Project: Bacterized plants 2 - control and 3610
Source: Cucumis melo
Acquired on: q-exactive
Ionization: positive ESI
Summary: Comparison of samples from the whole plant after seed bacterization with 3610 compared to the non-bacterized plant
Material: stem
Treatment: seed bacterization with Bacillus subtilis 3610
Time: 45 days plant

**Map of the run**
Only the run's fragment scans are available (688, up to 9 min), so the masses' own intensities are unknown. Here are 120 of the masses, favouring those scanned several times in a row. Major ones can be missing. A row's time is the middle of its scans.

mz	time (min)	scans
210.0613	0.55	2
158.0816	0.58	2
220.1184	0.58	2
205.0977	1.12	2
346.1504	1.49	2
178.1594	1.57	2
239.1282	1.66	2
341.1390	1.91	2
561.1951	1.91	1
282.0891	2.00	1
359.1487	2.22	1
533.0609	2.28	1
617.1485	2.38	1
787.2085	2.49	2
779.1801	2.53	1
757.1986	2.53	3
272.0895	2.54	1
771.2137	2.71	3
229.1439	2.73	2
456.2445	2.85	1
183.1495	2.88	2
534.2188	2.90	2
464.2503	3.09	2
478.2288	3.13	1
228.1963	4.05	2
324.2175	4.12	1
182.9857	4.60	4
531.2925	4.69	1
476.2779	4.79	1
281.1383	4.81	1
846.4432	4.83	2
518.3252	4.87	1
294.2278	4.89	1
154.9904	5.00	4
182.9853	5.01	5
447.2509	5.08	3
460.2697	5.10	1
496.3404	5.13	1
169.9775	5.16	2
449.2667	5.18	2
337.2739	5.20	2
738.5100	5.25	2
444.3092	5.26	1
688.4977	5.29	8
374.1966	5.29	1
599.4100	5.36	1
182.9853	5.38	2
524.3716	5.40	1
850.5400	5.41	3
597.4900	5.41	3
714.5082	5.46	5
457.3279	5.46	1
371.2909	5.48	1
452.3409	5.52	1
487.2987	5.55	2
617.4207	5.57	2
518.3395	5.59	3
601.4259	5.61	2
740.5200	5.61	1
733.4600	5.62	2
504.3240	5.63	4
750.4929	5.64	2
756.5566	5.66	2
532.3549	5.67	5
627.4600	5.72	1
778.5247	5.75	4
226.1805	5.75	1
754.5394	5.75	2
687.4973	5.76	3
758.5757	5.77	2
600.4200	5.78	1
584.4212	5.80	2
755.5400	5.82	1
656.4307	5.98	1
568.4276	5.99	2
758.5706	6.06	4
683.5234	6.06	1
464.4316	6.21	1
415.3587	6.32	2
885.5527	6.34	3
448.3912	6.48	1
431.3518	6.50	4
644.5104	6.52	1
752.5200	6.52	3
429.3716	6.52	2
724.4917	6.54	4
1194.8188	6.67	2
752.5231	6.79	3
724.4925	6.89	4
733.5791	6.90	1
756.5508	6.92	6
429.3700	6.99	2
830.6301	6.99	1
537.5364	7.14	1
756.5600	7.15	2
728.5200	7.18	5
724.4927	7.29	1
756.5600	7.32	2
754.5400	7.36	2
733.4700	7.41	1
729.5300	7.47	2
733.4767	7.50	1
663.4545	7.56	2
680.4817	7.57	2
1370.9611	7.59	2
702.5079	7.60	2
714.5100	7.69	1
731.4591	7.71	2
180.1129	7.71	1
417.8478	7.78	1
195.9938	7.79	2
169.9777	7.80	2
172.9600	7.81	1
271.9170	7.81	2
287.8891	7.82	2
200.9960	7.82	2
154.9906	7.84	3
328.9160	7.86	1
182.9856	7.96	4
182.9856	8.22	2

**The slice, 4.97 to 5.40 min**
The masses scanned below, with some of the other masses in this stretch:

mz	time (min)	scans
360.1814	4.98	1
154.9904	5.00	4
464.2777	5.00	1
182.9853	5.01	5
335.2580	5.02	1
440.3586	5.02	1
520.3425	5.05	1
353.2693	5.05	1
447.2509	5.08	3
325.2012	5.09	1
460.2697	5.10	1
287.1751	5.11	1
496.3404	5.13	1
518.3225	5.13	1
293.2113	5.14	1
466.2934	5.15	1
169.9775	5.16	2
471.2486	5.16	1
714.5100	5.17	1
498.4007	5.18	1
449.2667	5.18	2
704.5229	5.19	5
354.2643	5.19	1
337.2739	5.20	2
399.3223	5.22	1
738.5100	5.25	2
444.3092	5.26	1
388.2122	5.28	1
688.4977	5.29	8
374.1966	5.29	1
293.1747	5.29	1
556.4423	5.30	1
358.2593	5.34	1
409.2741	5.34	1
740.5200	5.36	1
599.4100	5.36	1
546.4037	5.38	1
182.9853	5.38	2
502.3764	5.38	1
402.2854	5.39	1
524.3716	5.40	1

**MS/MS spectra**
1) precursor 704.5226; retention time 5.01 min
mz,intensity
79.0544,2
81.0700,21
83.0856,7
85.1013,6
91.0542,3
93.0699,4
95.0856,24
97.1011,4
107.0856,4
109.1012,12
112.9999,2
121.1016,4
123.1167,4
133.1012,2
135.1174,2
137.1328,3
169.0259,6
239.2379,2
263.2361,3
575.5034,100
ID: Ion formula C38H75NO8P+; adduct and structure open. Class: Glycerophospholipids.
Peak assignments:
  575.5034 = C37H67O4+
  169.0259 = C4H10O5P+
  123.1167 = C9H15+
  121.1016 = C9H13+
  109.1012 = C8H13+
  97.1011 = C7H13+
  95.0856 = C7H11+
  93.0699 = C7H9+
  85.1013 = C6H13+
  83.0856 = C6H11+
  81.0700 = C6H9+

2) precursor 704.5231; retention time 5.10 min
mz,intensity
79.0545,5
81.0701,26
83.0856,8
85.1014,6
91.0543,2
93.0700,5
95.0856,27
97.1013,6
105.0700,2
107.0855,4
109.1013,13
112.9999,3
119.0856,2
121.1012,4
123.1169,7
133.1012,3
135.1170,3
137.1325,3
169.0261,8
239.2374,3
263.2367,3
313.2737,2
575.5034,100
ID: Ion formula C38H75NO8P+; adduct and structure open.
Peak assignments:
  575.5034 = C37H67O4+
  169.0261 = C4H10O5P+
  123.1169 = C9H15+
  121.1012 = C9H13+
  109.1013 = C8H13+
  97.1013 = C7H13+
  95.0856 = C7H11+
  93.0700 = C7H9+
  85.1014 = C6H13+
  83.0856 = C6H11+
  81.0701 = C6H9+
  79.0545 = C6H7+

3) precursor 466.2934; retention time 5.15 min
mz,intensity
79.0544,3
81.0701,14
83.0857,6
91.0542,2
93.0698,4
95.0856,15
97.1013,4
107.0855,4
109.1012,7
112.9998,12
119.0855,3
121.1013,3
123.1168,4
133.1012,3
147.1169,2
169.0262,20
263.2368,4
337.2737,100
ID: Ion formula C22H45NO7P+; adduct and structure open.
Peak assignments:
  337.2737 = C21H37O3+
  263.2368 = C18H31O+
  169.0262 = C4H10O5P+
  112.9998 = CH6O4P+
  109.1012 = C8H13+
  95.0856 = C7H11+
  93.0698 = C7H9+
  83.0857 = C6H11+
  81.0701 = C6H9+

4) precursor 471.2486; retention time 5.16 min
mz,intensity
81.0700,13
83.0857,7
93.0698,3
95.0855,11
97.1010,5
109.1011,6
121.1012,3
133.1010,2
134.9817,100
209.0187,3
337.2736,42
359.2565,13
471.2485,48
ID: Ion C22H41NaO7P+, likely [M+Na]+ of C22H41O7P; structure open.
Possible structures for C22H41O7P [M+Na]+ (probability):
  0.43 CCCCCC=CCC=CCCCCCCCC(=O)OCC(O)COP(=O)(O)OC
  0.06 CCCCCC=CCC=CCCCCCCCC(=O)OC(CO)COP(=O)(O)OC (in silico)
  0.51 something else
Peak assignments:
  471.2485 = C22H41NaO7P+ (precursor)
  359.2565 = C21H36NaO3+ (loss of CH5O4P)
  337.2736 = C21H37O3+ (loss of CH4NaO4P)
  134.9817 = CH5NaO4P+
  109.1011 = C8H13+
  97.1010 = C7H13+
  95.0855 = C7H11+
  83.0857 = C6H11+
  81.0700 = C6H9+

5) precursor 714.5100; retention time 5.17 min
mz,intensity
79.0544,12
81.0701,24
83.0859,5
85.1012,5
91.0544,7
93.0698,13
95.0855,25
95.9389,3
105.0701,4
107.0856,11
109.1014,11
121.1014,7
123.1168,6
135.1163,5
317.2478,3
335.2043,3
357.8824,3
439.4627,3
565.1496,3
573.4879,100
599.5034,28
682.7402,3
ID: [M+H]+ of PE 34:3, C39H72NO8P (rule-based lipid annotation). Sum composition; the individual chains are not resolved.
Peak assignments:
  573.4879 = C37H65O4+ (loss of C2H8NO4P)
  135.1163 = C10H15+
  123.1168 = C9H15+
  121.1014 = C9H13+
  109.1014 = C8H13+
  107.0856 = C8H11+
  95.0855 = C7H11+
  93.0698 = C7H9+
  91.0544 = C7H7+
  85.1012 = C6H13+
  83.0859 = C6H11+
  81.0701 = C6H9+
  79.0544 = C6H7+

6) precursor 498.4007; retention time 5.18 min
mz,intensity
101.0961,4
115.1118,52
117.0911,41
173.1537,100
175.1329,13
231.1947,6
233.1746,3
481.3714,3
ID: Ion C25H56NO8+, likely [M+NH4]+ of C25H52O8; structure open. Class: Organooxygen compounds.
Peak assignments:
  231.1947 = C13H27O3+
  175.1329 = C9H19O3+
  173.1537 = C10H21O2+
  117.0911 = C6H13O2+
  115.1118 = C7H15O+
  101.0961 = C6H13O+

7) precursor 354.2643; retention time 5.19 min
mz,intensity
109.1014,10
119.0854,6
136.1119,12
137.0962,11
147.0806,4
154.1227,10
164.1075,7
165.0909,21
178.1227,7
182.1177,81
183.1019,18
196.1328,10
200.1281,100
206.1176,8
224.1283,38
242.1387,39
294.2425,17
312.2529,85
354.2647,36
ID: Ion formula C20H36NO4+; adduct and structure open.
Peak assignments:
  354.2647 = C20H36NO4+ (precursor)
  312.2529 = C18H34NO3+ (loss of C2H2O)
  294.2425 = C18H32NO2+ (loss of C2H4O2)
  242.1387 = C12H20NO4+ (loss of C8H16)
  224.1283 = C12H18NO3+ (loss of C8H18O)
  200.1281 = C10H18NO3+ (loss of C10H18O)
  196.1328 = C11H18NO2+ (loss of C9H18O2)
  183.1019 = C10H15O3+ (loss of C10H21NO)
  182.1177 = C10H16NO2+ (loss of C10H20O2)
  178.1227 = C11H16NO+ (loss of C9H20O3)
  165.0909 = C10H13O2+ (loss of C10H23NO2)
  164.1075 = C10H14NO+ (loss of C10H22O3)
  154.1227 = C9H16NO+
  147.0806 = C10H11O+
  137.0962 = C9H13O+
  136.1119 = C9H14N+
  119.0854 = C9H11+
  109.1014 = C8H13+

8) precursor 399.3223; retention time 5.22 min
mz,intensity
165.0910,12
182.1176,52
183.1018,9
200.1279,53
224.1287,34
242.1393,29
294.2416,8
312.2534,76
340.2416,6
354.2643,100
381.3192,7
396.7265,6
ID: C22H43N2O4+ fits the precursor's mass; [M+H]+ of C22H42N2O4. Structure not assigned.
Peak assignments:
  354.2643 = C20H36NO4+ (loss of C2H7N)
  312.2534 = C18H34NO3+ (loss of C4H9NO)
  294.2416 = C18H32NO2+ (loss of C4H11NO2)
  242.1393 = C12H20NO4+ (loss of C10H23N)
  200.1279 = C10H18NO3+ (loss of C12H25NO)
  183.1018 = C10H15O3+
  182.1176 = C10H16NO2+
  165.0910 = C10H13O2+

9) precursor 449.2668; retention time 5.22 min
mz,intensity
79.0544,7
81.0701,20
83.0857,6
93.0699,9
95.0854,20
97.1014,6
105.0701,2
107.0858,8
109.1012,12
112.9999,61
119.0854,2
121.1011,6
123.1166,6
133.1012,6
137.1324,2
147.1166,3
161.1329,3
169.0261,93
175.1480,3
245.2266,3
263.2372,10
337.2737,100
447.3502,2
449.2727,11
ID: Comes out with scan 4, and the two masses fit one molecule, C22H41O7P, as [M+Na]+ there and [M+H]+ here. The ion is then C22H42O7P+.
Possible structures for C22H41O7P [M+H]+ (probability):
  0.44 CCCCCC=CCC=CCCCCCCCC(=O)OCC(O)COP(=O)(O)OC
  0.05 CCCCCC=CCC=CCCCCCCCC(=O)OC(CO)COP(=O)(O)OC (in silico)
  0.51 something else
Peak assignments:
  337.2737 = C21H37O3+ (loss of CH5O4P)
  263.2372 = C18H31O+ (loss of C4H11O6P)
  169.0261 = C4H10O5P+
  133.1012 = C10H13+
  123.1166 = C9H15+
  121.1011 = C9H13+
  112.9999 = CH6O4P+
  109.1012 = C8H13+
  107.0858 = C8H11+
  97.1014 = C7H13+
  95.0854 = C7H11+
  93.0699 = C7H9+
  83.0857 = C6H11+
  81.0701 = C6H9+
  79.0544 = C6H7+

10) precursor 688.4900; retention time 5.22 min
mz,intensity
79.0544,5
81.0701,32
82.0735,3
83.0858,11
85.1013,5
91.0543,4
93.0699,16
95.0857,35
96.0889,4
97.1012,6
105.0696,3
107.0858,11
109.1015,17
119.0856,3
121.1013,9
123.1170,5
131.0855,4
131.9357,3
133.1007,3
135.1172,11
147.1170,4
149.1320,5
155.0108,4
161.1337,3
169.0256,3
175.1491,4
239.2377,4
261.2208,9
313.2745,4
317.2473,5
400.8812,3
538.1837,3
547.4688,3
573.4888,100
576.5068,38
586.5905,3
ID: Ion formula C37H71NO8P+; adduct and structure open. Class: Glycerophospholipids.
Peak assignments:
  317.2473 = C21H33O2+
  313.2745 = C19H37O3+
  261.2208 = C18H29O+
  239.2377 = C16H31O+
  155.0108 = C3H8O5P+
  149.1320 = C11H17+
  135.1172 = C10H15+
  123.1170 = C9H15+
  121.1013 = C9H13+
  109.1015 = C8H13+
  107.0858 = C8H11+
  97.1012 = C7H13+
  95.0857 = C7H11+
  93.0699 = C7H9+
  91.0543 = C7H7+
  85.1013 = C6H13+
  83.0858 = C6H11+
  81.0701 = C6H9+
  79.0544 = C6H7+

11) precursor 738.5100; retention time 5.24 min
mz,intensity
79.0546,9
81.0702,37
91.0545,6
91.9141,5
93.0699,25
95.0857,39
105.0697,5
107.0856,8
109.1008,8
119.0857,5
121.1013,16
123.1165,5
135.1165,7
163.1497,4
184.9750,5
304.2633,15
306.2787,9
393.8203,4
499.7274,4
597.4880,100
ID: PE 36:5, C41H72NO8P, [M+H]+; phosphatidylethanolamine by its class-specific fragments.
Peak assignments:
  597.4880 = C39H65O4+ (loss of C2H8NO4P)
  306.2787 = C20H36NO+
  304.2633 = C20H34NO+
  135.1165 = C10H15+
  123.1165 = C9H15+
  121.1013 = C9H13+
  119.0857 = C9H11+
  109.1008 = C8H13+
  107.0856 = C8H11+
  105.0697 = C8H9+
  95.0857 = C7H11+
  93.0699 = C7H9+
  91.0545 = C7H7+
  81.0702 = C6H9+
  79.0546 = C6H7+

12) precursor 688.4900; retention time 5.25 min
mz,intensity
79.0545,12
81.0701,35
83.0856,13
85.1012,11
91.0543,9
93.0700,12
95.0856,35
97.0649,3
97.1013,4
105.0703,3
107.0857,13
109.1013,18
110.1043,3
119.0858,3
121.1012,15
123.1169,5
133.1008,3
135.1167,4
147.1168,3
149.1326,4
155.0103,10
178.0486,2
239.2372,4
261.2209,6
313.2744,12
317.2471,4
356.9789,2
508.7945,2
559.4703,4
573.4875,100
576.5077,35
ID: Ion formula C37H71NO8P+; adduct and structure open.
Peak assignments:
  317.2471 = C21H33O2+
  313.2744 = C19H37O3+
  261.2209 = C18H29O+
  155.0103 = C3H8O5P+
  149.1326 = C11H17+
  123.1169 = C9H15+
  121.1012 = C9H13+
  109.1013 = C8H13+
  107.0857 = C8H11+
  97.1013 = C7H13+
  95.0856 = C7H11+
  93.0700 = C7H9+
  91.0543 = C7H7+
  85.1012 = C6H13+
  83.0856 = C6H11+
  81.0701 = C6H9+
  79.0545 = C6H7+

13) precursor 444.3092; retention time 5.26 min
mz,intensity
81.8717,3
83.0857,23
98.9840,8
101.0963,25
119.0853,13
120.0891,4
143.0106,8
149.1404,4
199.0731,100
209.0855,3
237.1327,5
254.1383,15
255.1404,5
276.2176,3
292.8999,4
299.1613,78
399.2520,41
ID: Ion C20H47NO7P+, likely [M+NH4]+ of C20H43O7P; structure open.
Possible structures for C20H43O7P [M+NH4]+ (probability):
  0.10 CCCCCCOCCOP(=O)(OCCOCCCC)OCCOCCCC (in silico)
  0.90 something else
Peak assignments:
  399.2520 = C18H40O7P+ (loss of C2H7N)
  299.1613 = C12H28O6P+ (loss of C8H19NO)
  199.0731 = C6H16O5P+
  143.0106 = C2H8O5P+
  119.0853 = C9H11+
  101.0963 = C6H13O+
  98.9840 = H4O4P+
  83.0857 = C6H11+

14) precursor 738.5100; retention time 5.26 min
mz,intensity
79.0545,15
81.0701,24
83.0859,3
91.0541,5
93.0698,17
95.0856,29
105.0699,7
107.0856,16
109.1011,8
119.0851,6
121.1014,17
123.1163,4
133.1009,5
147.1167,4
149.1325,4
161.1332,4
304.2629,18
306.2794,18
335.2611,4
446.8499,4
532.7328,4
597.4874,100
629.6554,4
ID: Lipid: PE 36:5 (C41H72NO8P, [M+H]+).
Peak assignments:
  597.4874 = C39H65O4+ (loss of C2H8NO4P)
  306.2794 = C20H36NO+
  304.2629 = C20H34NO+
  161.1332 = C12H17+
  149.1325 = C11H17+
  133.1009 = C10H13+
  123.1163 = C9H15+
  121.1014 = C9H13+
  119.0851 = C9H11+
  109.1011 = C8H13+
  107.0856 = C8H11+
  105.0699 = C8H9+
  95.0856 = C7H11+
  93.0698 = C7H9+
  91.0541 = C7H7+
  81.0701 = C6H9+
  79.0545 = C6H7+

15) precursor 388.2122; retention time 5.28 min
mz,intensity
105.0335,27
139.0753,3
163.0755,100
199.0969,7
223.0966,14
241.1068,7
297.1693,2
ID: Ion formula C22H30NO5+; adduct and structure open.
Peak assignments:
  241.1068 = C12H17O5+ (loss of C10H13N)
  223.0966 = C12H15O4+ (loss of C10H15NO)
  199.0969 = C10H15O4+ (loss of C12H15NO)
  163.0755 = C10H11O2+
  105.0335 = C7H5O+

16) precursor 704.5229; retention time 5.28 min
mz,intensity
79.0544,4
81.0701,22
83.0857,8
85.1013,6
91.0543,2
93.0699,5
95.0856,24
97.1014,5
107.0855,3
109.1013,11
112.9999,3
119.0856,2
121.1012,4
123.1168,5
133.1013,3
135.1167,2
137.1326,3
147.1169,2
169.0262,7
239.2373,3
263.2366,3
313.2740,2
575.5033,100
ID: Ion formula C38H75NO8P+; adduct and structure open.
Peak assignments:
  575.5033 = C37H67O4+
  169.0262 = C4H10O5P+
  123.1168 = C9H15+
  109.1013 = C8H13+
  97.1014 = C7H13+
  95.0856 = C7H11+
  93.0699 = C7H9+
  85.1013 = C6H13+
  83.0857 = C6H11+
  81.0701 = C6H9+

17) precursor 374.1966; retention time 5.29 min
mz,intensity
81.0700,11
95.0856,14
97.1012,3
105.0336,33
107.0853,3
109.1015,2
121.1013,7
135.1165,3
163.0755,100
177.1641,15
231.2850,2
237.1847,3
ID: Ion formula C21H28NO5+; adduct and structure open.
Peak assignments:
  177.1641 = C13H21+ (loss of C8H7NO5)
  163.0755 = C10H11O2+
  121.1013 = C9H13+
  105.0336 = C7H5O+
  95.0856 = C7H11+
  81.0700 = C6H9+

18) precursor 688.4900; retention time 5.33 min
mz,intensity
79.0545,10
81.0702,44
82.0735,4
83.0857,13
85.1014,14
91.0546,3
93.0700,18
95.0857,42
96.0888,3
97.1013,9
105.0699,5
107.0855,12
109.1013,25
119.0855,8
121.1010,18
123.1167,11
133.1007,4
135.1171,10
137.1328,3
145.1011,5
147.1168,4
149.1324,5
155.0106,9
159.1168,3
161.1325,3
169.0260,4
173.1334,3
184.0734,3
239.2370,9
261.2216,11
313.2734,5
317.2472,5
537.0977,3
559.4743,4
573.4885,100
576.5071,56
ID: Ion formula C37H71NO8P+; adduct and structure open.
Peak assignments:
  559.4743 = C36H63O4+
  317.2472 = C21H33O2+
  313.2734 = C19H37O3+
  261.2216 = C18H29O+
  239.2370 = C16H31O+
  169.0260 = C4H10O5P+
  155.0106 = C3H8O5P+
  149.1324 = C11H17+
  145.1011 = C11H13+
  135.1171 = C10H15+
  123.1167 = C9H15+
  121.1010 = C9H13+
  119.0855 = C9H11+
  109.1013 = C8H13+
  107.0855 = C8H11+
  105.0699 = C8H9+
  97.1013 = C7H13+
  95.0857 = C7H11+
  93.0700 = C7H9+
  85.1014 = C6H13+
  83.0857 = C6H11+
  81.0702 = C6H9+
  79.0545 = C6H7+

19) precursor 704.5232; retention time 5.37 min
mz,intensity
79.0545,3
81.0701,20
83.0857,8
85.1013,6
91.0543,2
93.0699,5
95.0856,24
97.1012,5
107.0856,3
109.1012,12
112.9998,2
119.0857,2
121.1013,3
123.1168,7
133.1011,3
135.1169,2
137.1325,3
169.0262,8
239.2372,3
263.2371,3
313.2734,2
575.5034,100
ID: Ion formula C38H75NO8P+; adduct and structure open. Class: Glycerophospholipids.
Peak assignments:
  575.5034 = C37H67O4+
  169.0262 = C4H10O5P+
  123.1168 = C9H15+
  109.1012 = C8H13+
  97.1012 = C7H13+
  95.0856 = C7H11+
  93.0699 = C7H9+
  85.1013 = C6H13+
  83.0857 = C6H11+
  81.0701 = C6H9+

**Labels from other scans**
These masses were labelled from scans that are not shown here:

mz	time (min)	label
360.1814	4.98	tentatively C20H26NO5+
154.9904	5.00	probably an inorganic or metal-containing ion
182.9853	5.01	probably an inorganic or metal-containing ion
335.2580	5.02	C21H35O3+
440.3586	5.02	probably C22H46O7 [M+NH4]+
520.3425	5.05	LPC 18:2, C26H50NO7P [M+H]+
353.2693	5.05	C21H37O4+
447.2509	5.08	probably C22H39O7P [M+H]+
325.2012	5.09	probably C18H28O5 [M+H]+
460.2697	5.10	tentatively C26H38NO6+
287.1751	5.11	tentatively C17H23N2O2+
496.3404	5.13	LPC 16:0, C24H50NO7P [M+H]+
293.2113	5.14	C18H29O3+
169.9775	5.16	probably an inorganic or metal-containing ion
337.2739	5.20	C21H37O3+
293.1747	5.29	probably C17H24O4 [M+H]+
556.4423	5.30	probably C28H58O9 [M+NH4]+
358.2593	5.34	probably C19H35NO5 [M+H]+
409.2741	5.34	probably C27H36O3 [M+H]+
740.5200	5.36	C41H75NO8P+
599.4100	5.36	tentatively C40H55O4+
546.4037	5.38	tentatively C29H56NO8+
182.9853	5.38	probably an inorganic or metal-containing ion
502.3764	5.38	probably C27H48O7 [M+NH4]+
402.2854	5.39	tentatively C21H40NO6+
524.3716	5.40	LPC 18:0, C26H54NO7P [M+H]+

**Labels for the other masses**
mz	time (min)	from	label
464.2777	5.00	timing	probably [M+NH4]+ of the molecule that gives 447.2509 (C22H39O7P)
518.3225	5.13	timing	probably [M+Na]+ of the molecule that gives 496.3404 (LPC 16:0)
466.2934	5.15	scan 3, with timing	probably [M+NH4]+ of the molecule that gives 449.2667 (C22H41O7P)
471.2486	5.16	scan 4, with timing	probably [M+Na]+ of the molecule that gives 449.2667 (C22H41O7P)
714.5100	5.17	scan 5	PE 34:3, C39H72NO8P [M+H]+
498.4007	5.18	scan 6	probably C25H52O8 [M+NH4]+
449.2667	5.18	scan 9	probably C22H41O7P [M+H]+
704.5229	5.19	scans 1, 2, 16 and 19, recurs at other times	C38H75NO8P+ (perhaps background, or a peak's tail)
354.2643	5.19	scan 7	C20H36NO4+
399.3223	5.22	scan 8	probably C22H42N2O4 [M+H]+
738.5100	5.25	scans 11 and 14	PE 36:5, C41H72NO8P [M+H]+
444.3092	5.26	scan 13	probably C20H43O7P [M+NH4]+
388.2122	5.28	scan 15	C22H30NO5+
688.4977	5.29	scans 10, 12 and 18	C37H71NO8P+
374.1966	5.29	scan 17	C21H28NO5+

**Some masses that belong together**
- At 5.08 min, 2 masses probably come from one molecule, C22H39O7P: 447.2509 [M+H]+ and 464.2777 [M+NH4]+.
- At 5.13 min, 2 masses probably come from one molecule, LPC 16:0 (C24H50NO7P): 496.3404 [M+H]+ and 518.3225 [M+Na]+.
- At 5.18 min, 3 masses probably come from one molecule, C22H41O7P: 449.2667 [M+H]+, 471.2486 [M+Na]+ and 466.2934 [M+NH4]+.